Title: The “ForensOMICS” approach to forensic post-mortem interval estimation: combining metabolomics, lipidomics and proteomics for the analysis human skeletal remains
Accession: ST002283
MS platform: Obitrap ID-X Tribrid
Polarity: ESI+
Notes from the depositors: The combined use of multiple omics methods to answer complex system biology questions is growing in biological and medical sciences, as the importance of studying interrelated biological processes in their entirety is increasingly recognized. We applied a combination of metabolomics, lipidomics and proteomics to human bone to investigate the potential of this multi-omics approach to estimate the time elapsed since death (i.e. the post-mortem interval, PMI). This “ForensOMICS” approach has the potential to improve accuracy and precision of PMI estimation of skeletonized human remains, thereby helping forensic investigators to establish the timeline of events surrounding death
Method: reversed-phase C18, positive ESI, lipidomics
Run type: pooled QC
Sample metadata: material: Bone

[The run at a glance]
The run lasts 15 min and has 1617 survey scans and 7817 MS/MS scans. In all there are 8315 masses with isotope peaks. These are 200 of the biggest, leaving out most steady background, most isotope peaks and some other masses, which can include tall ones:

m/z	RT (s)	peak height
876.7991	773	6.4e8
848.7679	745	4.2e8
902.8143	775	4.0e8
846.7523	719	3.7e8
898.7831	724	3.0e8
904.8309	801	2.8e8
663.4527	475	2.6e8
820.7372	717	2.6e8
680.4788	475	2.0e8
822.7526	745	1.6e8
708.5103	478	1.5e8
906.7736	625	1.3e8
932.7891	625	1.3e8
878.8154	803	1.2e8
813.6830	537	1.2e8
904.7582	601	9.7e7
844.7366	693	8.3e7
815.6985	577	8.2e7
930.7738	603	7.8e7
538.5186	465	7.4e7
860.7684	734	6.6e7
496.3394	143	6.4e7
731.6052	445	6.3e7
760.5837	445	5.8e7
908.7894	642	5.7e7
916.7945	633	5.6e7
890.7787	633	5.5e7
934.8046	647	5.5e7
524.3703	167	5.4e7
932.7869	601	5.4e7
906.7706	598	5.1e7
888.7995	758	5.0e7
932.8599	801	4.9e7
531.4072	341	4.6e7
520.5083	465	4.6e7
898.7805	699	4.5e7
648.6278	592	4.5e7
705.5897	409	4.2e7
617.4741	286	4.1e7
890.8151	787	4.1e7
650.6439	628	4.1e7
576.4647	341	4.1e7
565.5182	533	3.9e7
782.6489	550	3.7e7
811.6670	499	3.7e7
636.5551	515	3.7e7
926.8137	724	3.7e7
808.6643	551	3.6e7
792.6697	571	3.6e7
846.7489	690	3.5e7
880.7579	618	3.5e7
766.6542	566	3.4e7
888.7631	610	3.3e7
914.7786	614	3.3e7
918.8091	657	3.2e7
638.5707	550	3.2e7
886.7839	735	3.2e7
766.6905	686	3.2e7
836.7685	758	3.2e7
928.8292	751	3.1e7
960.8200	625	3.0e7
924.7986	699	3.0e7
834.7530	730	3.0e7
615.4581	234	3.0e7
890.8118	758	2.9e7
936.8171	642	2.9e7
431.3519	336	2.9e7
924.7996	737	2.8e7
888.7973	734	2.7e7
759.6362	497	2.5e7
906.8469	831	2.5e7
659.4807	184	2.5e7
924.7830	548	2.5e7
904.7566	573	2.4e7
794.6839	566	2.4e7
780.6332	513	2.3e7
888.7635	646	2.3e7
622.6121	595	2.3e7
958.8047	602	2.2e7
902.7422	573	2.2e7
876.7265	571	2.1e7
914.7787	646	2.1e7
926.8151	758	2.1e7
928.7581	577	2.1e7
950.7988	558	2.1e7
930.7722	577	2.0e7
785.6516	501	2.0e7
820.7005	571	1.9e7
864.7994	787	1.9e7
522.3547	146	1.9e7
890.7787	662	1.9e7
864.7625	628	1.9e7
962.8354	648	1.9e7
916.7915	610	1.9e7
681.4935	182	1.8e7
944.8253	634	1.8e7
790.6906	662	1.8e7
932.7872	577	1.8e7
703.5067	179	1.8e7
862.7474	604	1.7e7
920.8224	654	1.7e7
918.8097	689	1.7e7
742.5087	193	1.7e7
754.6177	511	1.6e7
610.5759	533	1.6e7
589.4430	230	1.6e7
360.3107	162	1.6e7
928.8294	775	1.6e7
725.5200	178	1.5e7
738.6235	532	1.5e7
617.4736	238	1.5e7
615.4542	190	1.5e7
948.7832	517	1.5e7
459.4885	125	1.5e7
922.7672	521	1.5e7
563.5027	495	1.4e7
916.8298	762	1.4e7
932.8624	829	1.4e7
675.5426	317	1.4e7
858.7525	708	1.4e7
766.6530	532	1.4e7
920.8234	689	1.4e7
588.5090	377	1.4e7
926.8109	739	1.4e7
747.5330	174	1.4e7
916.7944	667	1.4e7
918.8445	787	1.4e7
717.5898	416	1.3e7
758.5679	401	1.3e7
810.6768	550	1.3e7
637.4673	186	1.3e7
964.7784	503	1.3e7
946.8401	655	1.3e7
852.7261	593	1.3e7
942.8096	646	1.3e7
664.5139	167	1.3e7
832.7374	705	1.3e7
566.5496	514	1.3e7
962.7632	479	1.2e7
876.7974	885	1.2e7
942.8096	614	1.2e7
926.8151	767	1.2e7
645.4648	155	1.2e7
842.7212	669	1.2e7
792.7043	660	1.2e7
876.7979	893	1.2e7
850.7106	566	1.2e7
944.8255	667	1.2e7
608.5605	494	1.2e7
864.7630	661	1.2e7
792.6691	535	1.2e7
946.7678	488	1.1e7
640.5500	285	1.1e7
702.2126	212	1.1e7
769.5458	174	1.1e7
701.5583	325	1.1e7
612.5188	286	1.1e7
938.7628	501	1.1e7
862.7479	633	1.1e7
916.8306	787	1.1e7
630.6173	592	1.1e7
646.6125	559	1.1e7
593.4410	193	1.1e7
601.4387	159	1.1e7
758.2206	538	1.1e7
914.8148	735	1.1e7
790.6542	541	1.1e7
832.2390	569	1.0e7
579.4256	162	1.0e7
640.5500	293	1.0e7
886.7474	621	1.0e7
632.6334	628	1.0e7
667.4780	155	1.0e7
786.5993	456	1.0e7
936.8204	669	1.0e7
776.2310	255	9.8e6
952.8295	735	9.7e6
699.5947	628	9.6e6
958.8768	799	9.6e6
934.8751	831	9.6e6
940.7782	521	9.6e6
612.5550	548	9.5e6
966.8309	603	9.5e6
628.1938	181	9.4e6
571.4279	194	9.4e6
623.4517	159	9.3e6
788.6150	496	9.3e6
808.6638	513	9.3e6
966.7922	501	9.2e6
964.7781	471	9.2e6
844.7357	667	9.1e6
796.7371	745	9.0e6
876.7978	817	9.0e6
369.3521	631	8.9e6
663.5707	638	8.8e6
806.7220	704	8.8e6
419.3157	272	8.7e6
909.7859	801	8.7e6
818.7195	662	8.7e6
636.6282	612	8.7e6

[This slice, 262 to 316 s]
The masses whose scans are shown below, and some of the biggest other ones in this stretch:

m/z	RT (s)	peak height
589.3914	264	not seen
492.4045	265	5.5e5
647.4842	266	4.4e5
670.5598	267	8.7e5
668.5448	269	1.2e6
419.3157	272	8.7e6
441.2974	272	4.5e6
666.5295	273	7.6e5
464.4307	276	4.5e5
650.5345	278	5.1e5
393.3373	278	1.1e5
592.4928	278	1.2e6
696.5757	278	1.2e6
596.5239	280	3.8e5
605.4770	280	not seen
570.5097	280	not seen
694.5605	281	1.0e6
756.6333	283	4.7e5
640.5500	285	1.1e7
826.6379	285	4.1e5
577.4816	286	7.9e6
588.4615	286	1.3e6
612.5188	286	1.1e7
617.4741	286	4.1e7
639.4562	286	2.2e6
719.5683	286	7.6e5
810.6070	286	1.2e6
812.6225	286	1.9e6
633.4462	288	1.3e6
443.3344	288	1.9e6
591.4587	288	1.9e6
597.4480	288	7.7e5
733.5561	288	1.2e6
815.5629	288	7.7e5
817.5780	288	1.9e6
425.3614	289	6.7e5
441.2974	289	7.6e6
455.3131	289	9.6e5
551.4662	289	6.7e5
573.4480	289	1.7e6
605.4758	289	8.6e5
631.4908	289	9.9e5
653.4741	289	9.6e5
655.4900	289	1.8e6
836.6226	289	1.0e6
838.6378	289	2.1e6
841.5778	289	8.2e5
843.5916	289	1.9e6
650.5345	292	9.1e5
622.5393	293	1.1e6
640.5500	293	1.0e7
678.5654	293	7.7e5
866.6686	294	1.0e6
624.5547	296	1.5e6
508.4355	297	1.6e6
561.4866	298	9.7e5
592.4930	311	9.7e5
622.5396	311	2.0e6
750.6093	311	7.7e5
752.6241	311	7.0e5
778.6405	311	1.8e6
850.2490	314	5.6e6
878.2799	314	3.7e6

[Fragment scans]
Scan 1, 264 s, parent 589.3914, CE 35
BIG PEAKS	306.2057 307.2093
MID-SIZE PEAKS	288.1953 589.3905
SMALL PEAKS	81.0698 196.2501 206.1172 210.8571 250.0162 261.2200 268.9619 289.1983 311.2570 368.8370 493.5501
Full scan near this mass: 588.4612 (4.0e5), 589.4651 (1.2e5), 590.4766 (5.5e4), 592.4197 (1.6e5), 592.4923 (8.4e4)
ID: No annotation.

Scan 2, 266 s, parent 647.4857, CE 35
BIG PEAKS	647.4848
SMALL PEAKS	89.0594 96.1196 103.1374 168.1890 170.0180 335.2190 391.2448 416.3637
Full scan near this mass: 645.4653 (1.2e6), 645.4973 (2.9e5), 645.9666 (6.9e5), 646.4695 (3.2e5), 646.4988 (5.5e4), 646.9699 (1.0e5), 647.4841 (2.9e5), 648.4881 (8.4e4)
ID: Ion C37H68NaO7+, likely [M+Na]+ of C37H68O7; structure open. Estimated probability 0.75. Class: Glycerolipids. This scan alone may not settle the call.
Annotated peaks: 335.2190 C18H32NaO4+; 391.2448 C21H36NaO5+; 416.3637 C28H48O2+•; 647.4848 C37H68NaO7+ precursor

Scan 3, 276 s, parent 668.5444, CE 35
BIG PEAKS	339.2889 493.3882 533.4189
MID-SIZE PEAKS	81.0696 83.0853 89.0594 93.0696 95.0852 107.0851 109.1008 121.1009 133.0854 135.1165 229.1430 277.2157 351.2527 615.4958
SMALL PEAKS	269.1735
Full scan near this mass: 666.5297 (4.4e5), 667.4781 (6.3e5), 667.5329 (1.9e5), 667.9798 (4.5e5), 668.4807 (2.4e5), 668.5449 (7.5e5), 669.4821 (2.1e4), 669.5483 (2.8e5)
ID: Best ion formula, uncertain: C39H74NO7+. This scan alone may not settle the call. Estimated probability 0.75.
Annotated peaks: 81.0696 C6H9+; 83.0853 C6H11+; 93.0696 C7H9+; 95.0852 C7H11+; 107.0851 C8H11+; 109.1008 C8H13+; 121.1009 C9H13+; 135.1165 C10H15+; 229.1430 C12H21O4+; 269.1735 C15H25O4+; 277.2157 C18H29O2+; 339.2889 C21H39O3+; 351.2527 C21H35O4+; 493.3882 C30H53O5+ (C9H21NO2 lost); 615.4958 C39H67O5+ (2 H2O + NH3 lost)

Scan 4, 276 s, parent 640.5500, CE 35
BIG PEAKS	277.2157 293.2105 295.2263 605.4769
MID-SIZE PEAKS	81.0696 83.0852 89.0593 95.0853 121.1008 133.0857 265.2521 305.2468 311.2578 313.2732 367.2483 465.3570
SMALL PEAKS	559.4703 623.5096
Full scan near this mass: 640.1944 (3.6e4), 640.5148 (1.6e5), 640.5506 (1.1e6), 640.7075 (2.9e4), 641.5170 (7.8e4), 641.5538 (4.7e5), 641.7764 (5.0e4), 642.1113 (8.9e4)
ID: Best ion formula, uncertain: C38H74NO6+. Estimated probability 0.65.
Annotated peaks: 81.0696 C6H9+; 83.0852 C6H11+; 95.0853 C7H11+; 121.1008 C9H13+; 265.2521 C18H33O+; 277.2157 C18H29O2+; 293.2105 C18H29O3+; 295.2263 C18H31O3+; 305.2468 C20H33O2+; 311.2578 C19H35O3+; 313.2732 C19H37O3+; 559.4703 C36H63O4+

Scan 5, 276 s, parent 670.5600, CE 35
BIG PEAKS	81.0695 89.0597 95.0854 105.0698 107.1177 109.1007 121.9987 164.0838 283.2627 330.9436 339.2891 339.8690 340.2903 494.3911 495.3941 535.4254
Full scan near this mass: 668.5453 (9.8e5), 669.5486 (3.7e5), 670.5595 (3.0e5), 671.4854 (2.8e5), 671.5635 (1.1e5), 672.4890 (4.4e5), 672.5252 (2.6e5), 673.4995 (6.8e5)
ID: Best ion formula, uncertain: C39H76NO7+. Estimated probability 0.51.
Annotated peaks: 81.0695 C6H9+; 95.0854 C7H11+; 105.0698 C8H9+; 109.1007 C8H13+; 283.2627 C18H35O2+; 339.2891 C21H39O3+

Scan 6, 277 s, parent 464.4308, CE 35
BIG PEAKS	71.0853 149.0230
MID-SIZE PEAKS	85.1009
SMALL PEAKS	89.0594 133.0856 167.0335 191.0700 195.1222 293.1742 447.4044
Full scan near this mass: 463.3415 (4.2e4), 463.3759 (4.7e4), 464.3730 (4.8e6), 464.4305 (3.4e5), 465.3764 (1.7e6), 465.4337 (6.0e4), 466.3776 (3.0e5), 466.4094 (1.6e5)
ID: The ion is C26H58NO5+. This scan alone may not settle the call. The spectrum may be mixed.

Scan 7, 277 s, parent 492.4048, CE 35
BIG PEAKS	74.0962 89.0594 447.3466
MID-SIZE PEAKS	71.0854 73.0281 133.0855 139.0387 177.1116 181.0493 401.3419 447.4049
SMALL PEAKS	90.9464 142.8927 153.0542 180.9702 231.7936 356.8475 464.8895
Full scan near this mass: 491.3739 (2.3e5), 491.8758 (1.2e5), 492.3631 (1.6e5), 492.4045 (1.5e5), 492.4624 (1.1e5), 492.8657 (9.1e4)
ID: Losses from the precursor: C2H7N to 447.3466. Small ions: 153.0542 C8H9O3+, 139.0387 C7H7O3+, 133.0855 C6H13O3+, 89.0594 C4H9O2+, 74.0962 C4H12N+, 73.0281 C3H5O2+, 71.0854 C5H11+. Commonly read as 133.0855 (polyethylene glycol unit), 89.0594 (polyethylene glycol unit), though other structures fit. The spectrum may be mixed.

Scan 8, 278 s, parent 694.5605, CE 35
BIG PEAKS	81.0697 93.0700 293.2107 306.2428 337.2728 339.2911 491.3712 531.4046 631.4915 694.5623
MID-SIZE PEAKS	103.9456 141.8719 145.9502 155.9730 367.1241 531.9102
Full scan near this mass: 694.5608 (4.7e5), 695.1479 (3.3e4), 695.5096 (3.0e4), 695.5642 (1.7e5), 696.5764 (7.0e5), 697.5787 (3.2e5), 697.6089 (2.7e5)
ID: Best ion formula, uncertain: C41H76NO7+. Another ion of the same compound would help confirm this. Estimated probability 0.55.
Annotated peaks: 81.0697 C6H9+; 93.0700 C7H9+; 293.2107 C18H29O3+; 306.2428 C19H32NO2+; 337.2728 C21H37O3+; 339.2911 C24H37N+•; 491.3712 C30H51O5+; 631.4915 C39H67O6+; 694.5623 C41H76NO7+ precursor

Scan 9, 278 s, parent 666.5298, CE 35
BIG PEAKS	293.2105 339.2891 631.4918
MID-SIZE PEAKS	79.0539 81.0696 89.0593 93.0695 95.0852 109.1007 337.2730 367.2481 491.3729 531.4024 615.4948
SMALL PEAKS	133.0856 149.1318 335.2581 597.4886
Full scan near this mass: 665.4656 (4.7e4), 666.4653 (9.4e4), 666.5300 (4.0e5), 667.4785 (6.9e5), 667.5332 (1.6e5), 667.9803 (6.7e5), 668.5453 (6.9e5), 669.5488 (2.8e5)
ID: Ion C39H72NO7+, likely [M+NH4]+ of C39H68O7; structure open. Estimated probability 0.80.
Annotated peaks: 79.0539 C6H7+; 81.0696 C6H9+; 93.0695 C7H9+; 95.0852 C7H11+; 109.1007 C8H13+; 149.1318 C11H17+; 293.2105 C18H29O3+; 335.2581 C21H35O3+; 337.2730 C21H37O3+; 339.2891 C21H39O3+; 367.2481 C21H35O5+; 491.3729 C30H51O5+ (C9H21NO2 lost); 631.4918 C39H67O6+ (H2O + NH3 lost)

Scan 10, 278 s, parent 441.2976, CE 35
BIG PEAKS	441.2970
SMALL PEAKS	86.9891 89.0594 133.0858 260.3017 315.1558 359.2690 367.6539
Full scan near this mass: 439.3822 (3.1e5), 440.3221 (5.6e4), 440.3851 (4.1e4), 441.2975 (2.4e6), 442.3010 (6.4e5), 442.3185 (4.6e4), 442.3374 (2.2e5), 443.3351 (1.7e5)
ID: Best ion formula, uncertain: C26H42NaO4+. Estimated probability 0.80. Class: Benzene and substituted derivatives. This scan alone may not settle the call.
Annotated peaks: 315.1558 C17H24NaO4+ (C9H18 lost); 441.2970 C26H42NaO4+ precursor

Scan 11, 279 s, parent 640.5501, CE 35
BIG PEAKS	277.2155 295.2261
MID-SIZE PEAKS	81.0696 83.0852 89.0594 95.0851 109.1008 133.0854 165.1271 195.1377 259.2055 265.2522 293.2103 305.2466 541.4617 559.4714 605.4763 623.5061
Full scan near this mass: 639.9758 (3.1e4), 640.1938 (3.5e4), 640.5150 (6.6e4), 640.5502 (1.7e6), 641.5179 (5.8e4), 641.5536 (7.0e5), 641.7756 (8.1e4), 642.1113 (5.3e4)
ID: Best ion formula, uncertain: C38H74NO6+. Estimated probability 0.65.
Annotated peaks: 81.0696 C6H9+; 83.0852 C6H11+; 95.0851 C7H11+; 109.1008 C8H13+; 165.1271 C11H17O+; 195.1377 C12H19O2+; 259.2055 C18H27O+; 265.2522 C18H33O+; 277.2155 C18H29O2+; 293.2103 C18H29O3+; 295.2261 C18H31O3+; 305.2466 C20H33O2+; 541.4617 C36H61O3+; 559.4714 C36H63O4+

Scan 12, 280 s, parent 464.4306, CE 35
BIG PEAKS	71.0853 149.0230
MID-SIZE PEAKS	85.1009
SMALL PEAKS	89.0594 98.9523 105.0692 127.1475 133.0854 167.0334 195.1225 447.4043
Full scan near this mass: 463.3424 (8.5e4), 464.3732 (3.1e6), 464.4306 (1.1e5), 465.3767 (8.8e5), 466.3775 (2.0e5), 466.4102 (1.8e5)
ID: The ion is C26H58NO5+. This scan alone may not settle the call. The spectrum may be mixed.

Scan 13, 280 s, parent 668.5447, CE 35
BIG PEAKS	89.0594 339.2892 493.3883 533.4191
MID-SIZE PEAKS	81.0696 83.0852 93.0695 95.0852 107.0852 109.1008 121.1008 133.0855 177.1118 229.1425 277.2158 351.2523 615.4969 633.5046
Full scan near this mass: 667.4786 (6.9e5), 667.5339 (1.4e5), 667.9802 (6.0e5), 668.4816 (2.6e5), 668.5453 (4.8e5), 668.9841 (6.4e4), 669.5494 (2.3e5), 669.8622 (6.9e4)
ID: Best ion formula, uncertain: C39H74NO7+. The spectrum may be mixed.
Annotated peaks: 81.0696 C6H9+; 83.0852 C6H11+; 93.0695 C7H9+; 95.0852 C7H11+; 107.0852 C8H11+; 109.1008 C8H13+; 121.1008 C9H13+; 229.1425 C12H21O4+; 277.2158 C18H29O2+; 339.2892 C21H39O3+; 351.2523 C21H35O4+; 493.3883 C30H53O5+ (C9H21NO2 lost); 615.4969 C39H67O5+ (2 H2O + NH3 lost); 633.5046 C39H69O6+ (H2O + NH3 lost)

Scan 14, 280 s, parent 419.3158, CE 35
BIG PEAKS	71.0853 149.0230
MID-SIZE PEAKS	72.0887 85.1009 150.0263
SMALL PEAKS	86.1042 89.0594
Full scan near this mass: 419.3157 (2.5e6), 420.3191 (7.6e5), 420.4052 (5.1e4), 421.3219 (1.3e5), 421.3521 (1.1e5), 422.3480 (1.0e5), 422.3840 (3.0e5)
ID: Ion C26H43O4+, likely [M+H]+ of C26H42O4; structure open. Estimated probability 0.97. Class: Benzene and substituted derivatives.
Annotated peaks: 71.0853 C5H11+; 85.1009 C6H13+; 149.0230 C8H5O3+

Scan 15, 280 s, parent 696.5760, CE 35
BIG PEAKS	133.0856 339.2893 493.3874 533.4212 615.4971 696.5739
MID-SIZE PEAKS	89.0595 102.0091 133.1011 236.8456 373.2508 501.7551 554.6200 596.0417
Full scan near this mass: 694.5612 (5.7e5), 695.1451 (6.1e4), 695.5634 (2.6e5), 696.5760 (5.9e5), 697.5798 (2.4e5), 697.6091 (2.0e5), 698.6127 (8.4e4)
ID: Best ion formula, uncertain: C41H78NO7+. This scan alone may not settle the call. Estimated probability 0.70.
Annotated peaks: 133.1011 C10H13+; 339.2893 C21H39O3+; 373.2508 C27H33O+; 493.3874 C30H53O5+; 615.4971 C39H67O5+; 696.5739 C41H78NO7+ precursor

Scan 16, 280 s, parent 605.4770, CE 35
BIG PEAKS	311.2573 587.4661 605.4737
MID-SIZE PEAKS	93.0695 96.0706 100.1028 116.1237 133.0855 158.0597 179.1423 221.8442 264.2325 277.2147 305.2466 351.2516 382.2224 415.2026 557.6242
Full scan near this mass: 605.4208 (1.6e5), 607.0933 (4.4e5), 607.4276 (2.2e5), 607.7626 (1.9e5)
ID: Best ion formula, uncertain: C37H65O6+. This scan alone may not settle the call. Estimated probability 0.83.
Annotated peaks: 93.0695 C7H9+; 179.1423 C12H19O+; 277.2147 C18H29O2+; 305.2466 C20H33O2+; 311.2573 C19H35O3+; 351.2516 C21H35O4+; 587.4661 C37H63O5+ (H2O lost); 605.4737 C37H65O6+ precursor

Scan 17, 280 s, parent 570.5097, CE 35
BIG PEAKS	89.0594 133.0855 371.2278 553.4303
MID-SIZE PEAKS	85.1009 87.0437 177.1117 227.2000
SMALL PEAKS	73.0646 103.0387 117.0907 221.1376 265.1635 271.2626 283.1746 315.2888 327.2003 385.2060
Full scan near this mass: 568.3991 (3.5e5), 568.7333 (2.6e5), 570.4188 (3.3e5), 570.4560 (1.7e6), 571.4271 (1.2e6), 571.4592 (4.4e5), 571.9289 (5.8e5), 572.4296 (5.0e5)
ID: Small ions: 133.0855 C6H13O3+, 117.0907 C6H13O2+, 103.0387 C4H7O3+, 89.0594 C4H9O2+, 87.0437 C4H7O2+, 85.1009 C6H13+. Commonly read as 133.0855 (polyethylene glycol unit), 89.0594 (polyethylene glycol unit), though other structures fit.

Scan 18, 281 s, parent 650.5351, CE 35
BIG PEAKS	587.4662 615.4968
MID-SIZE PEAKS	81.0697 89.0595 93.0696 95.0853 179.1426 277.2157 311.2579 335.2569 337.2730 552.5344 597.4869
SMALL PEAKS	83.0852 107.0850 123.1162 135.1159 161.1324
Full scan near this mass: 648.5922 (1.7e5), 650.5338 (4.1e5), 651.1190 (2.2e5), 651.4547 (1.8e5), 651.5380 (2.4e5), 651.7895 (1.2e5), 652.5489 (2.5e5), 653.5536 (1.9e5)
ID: Best ion formula, uncertain: C39H72NO6+. Estimated probability 0.75. Class: Glycerolipids.
Annotated peaks: 81.0697 C6H9+; 83.0852 C6H11+; 93.0696 C7H9+; 95.0853 C7H11+; 107.0850 C8H11+; 123.1162 C9H15+; 135.1159 C10H15+; 161.1324 C12H17+; 179.1426 C12H19O+; 277.2157 C18H29O2+; 311.2579 C19H35O3+; 335.2569 C21H35O3+; 337.2730 C21H37O3+; 552.5344 C35H70NO3+ (C4H2O3 lost); 587.4662 C37H63O5+; 597.4869 C39H65O4+ (2 H2O + NH3 lost); 615.4968 C39H67O5+ (H2O + NH3 lost)

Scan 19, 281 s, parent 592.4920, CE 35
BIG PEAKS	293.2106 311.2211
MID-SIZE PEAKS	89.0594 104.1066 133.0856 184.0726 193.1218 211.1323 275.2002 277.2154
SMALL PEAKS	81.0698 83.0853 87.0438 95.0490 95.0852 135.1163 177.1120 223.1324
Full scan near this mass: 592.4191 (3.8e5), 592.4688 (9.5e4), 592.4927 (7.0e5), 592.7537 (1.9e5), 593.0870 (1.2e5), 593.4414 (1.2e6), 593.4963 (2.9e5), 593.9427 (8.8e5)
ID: Best ion formula, uncertain: C36H66NO5+. Estimated probability 0.82. The spectrum may be mixed.
Annotated peaks: 81.0698 C6H9+; 83.0853 C6H11+; 87.0438 C4H7O2+; 95.0490 C6H7O+; 95.0852 C7H11+; 135.1163 C10H15+; 193.1218 C12H17O2+; 211.1323 C12H19O3+; 223.1324 C13H19O3+; 275.2002 C18H27O2+; 277.2154 C18H29O2+; 293.2106 C18H29O3+; 311.2211 C18H31O4+

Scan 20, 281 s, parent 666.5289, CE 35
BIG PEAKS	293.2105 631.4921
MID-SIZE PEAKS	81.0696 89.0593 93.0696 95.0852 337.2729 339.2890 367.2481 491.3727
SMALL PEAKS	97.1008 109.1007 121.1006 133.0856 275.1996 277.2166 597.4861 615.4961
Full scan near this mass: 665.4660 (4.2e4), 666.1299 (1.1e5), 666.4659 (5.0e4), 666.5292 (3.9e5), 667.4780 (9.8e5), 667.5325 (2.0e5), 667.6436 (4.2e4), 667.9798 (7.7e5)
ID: Ion C39H72NO7+, likely [M+NH4]+ of C39H68O7; structure open. Estimated probability 0.81.
Annotated peaks: 81.0696 C6H9+; 93.0696 C7H9+; 95.0852 C7H11+; 97.1008 C7H13+; 109.1007 C8H13+; 121.1006 C9H13+; 275.1996 C18H27O2+; 293.2105 C18H29O3+; 337.2729 C21H37O3+; 339.2890 C21H39O3+; 367.2481 C21H35O5+; 491.3727 C30H51O5+ (C9H21NO2 lost); 631.4921 C39H67O6+ (H2O + NH3 lost)

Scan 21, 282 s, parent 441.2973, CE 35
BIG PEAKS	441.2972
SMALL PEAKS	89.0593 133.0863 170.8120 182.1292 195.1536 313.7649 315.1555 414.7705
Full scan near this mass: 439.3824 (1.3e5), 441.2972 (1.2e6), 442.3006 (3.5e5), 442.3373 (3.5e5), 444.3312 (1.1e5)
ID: Appears at about the same time as scan 14, and together they fit one molecule, C26H42O4, as [M+H]+ there and [M+Na]+ here. That would make the ion C26H42NaO4+.
Annotated peaks: 315.1555 C17H24NaO4+ (C9H18 lost); 441.2972 C26H42NaO4+ precursor

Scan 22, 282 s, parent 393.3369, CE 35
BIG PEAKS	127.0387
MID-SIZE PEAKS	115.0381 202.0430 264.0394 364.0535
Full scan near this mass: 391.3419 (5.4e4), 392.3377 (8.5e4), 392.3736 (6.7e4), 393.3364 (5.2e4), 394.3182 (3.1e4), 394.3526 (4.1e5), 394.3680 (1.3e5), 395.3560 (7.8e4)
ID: Small ions: 127.0387 C6H7O3+, 115.0381 C5H7O3+.

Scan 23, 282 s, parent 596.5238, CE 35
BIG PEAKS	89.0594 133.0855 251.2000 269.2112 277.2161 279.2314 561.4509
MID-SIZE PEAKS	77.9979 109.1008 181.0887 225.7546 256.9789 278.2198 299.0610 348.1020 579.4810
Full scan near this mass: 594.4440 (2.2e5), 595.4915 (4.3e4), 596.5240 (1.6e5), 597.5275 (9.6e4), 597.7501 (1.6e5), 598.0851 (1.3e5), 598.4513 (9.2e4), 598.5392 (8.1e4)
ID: Small ions: 133.0855 C6H13O3+, 109.1008 C8H13+, 89.0594 C4H9O2+. Commonly read as 133.0855 (polyethylene glycol unit), 89.0594 (polyethylene glycol unit), though other structures fit.

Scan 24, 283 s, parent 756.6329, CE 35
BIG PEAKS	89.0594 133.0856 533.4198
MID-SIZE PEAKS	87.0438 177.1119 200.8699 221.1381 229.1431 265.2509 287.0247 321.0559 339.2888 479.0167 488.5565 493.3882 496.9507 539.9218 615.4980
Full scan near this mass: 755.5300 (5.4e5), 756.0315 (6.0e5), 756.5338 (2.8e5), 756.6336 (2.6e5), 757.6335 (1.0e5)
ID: Best ion formula, uncertain: C44H86NO8+. Estimated probability 0.71. The spectrum may be mixed.
Annotated peaks: 87.0438 C4H7O2+; 229.1431 C12H21O4+; 265.2509 C18H33O+; 339.2888 C21H39O3+

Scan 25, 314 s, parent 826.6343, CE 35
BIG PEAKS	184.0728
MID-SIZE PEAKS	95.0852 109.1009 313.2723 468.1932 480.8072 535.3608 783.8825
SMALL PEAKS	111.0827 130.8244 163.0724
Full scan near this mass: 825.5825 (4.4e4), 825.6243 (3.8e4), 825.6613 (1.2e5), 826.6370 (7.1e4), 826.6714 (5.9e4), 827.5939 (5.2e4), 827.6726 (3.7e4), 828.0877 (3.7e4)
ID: The ion is best explained as C47H89NO8P+.
Annotated peaks: 95.0852 C7H11+; 109.1009 C8H13+; 184.0728 C5H15NO4P+; 313.2723 C19H37O3+

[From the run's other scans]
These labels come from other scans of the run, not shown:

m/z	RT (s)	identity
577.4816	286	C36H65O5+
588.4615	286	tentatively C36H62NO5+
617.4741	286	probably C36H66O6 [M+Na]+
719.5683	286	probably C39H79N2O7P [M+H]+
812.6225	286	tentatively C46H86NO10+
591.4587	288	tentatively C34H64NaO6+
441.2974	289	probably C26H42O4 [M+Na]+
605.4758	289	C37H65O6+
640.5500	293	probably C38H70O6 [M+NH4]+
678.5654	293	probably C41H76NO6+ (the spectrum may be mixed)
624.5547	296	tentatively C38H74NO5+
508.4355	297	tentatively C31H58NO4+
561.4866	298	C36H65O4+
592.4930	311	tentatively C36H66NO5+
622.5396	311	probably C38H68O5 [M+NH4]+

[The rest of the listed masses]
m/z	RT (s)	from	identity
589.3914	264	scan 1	no label
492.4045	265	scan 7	no label
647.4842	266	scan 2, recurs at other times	probably C37H68O7 [M+Na]+ (perhaps background, or a peak's tail)
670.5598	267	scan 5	tentatively C39H76NO7+
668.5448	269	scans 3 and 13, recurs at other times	tentatively C39H74NO7+ (perhaps background, or a peak's tail)
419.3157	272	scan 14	probably C26H42O4 [M+H]+
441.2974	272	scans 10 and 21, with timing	probably [M+Na]+ of the molecule that gives 419.3157 (C26H42O4)
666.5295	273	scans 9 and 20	probably C39H68O7 [M+NH4]+
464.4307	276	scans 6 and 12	probably C26H58NO5+ (the spectrum may be mixed)
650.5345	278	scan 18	tentatively C39H72NO6+
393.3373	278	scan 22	no label
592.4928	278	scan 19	tentatively C36H66NO5+ (the spectrum may be mixed)
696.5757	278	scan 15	tentatively C41H78NO7+
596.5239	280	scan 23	no label
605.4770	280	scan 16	tentatively C37H65O6+ (not in the survey scan, so doubtful)
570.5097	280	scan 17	no label
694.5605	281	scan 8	tentatively C41H76NO7+
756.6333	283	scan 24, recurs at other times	tentatively C44H86NO8+ (the spectrum may be mixed) (perhaps background, or a peak's tail)
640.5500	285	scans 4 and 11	tentatively C38H74NO6+
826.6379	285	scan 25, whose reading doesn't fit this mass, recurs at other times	no label (perhaps background, or a peak's tail)
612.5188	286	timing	probably [M+NH4]+ of the molecule that gives 617.4741 (C36H66O6)
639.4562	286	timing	probably [M+2Na-H]+ of the molecule that gives 617.4741 (C36H66O6)
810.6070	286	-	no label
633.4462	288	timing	probably [M+K]+ of the molecule that gives 617.4741 (C36H66O6)
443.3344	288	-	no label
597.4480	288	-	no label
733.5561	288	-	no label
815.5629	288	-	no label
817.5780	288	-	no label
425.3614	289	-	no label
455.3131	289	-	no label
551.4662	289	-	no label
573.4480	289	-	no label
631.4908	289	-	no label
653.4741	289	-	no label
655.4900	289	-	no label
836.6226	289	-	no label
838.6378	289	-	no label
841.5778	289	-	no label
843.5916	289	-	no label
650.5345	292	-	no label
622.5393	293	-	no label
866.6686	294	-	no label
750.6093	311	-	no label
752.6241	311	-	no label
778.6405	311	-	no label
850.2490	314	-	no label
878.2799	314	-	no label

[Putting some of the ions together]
- At 272 s, 2 masses probably come from one molecule, C26H42O4: 419.3157 [M+H]+ and 441.2974 [M+Na]+.
- At 286 s, 4 masses probably come from one molecule, C36H66O6: 617.4741 [M+Na]+, 612.5188 [M+NH4]+, 633.4462 [M+K]+ and 639.4562 [M+2Na-H]+.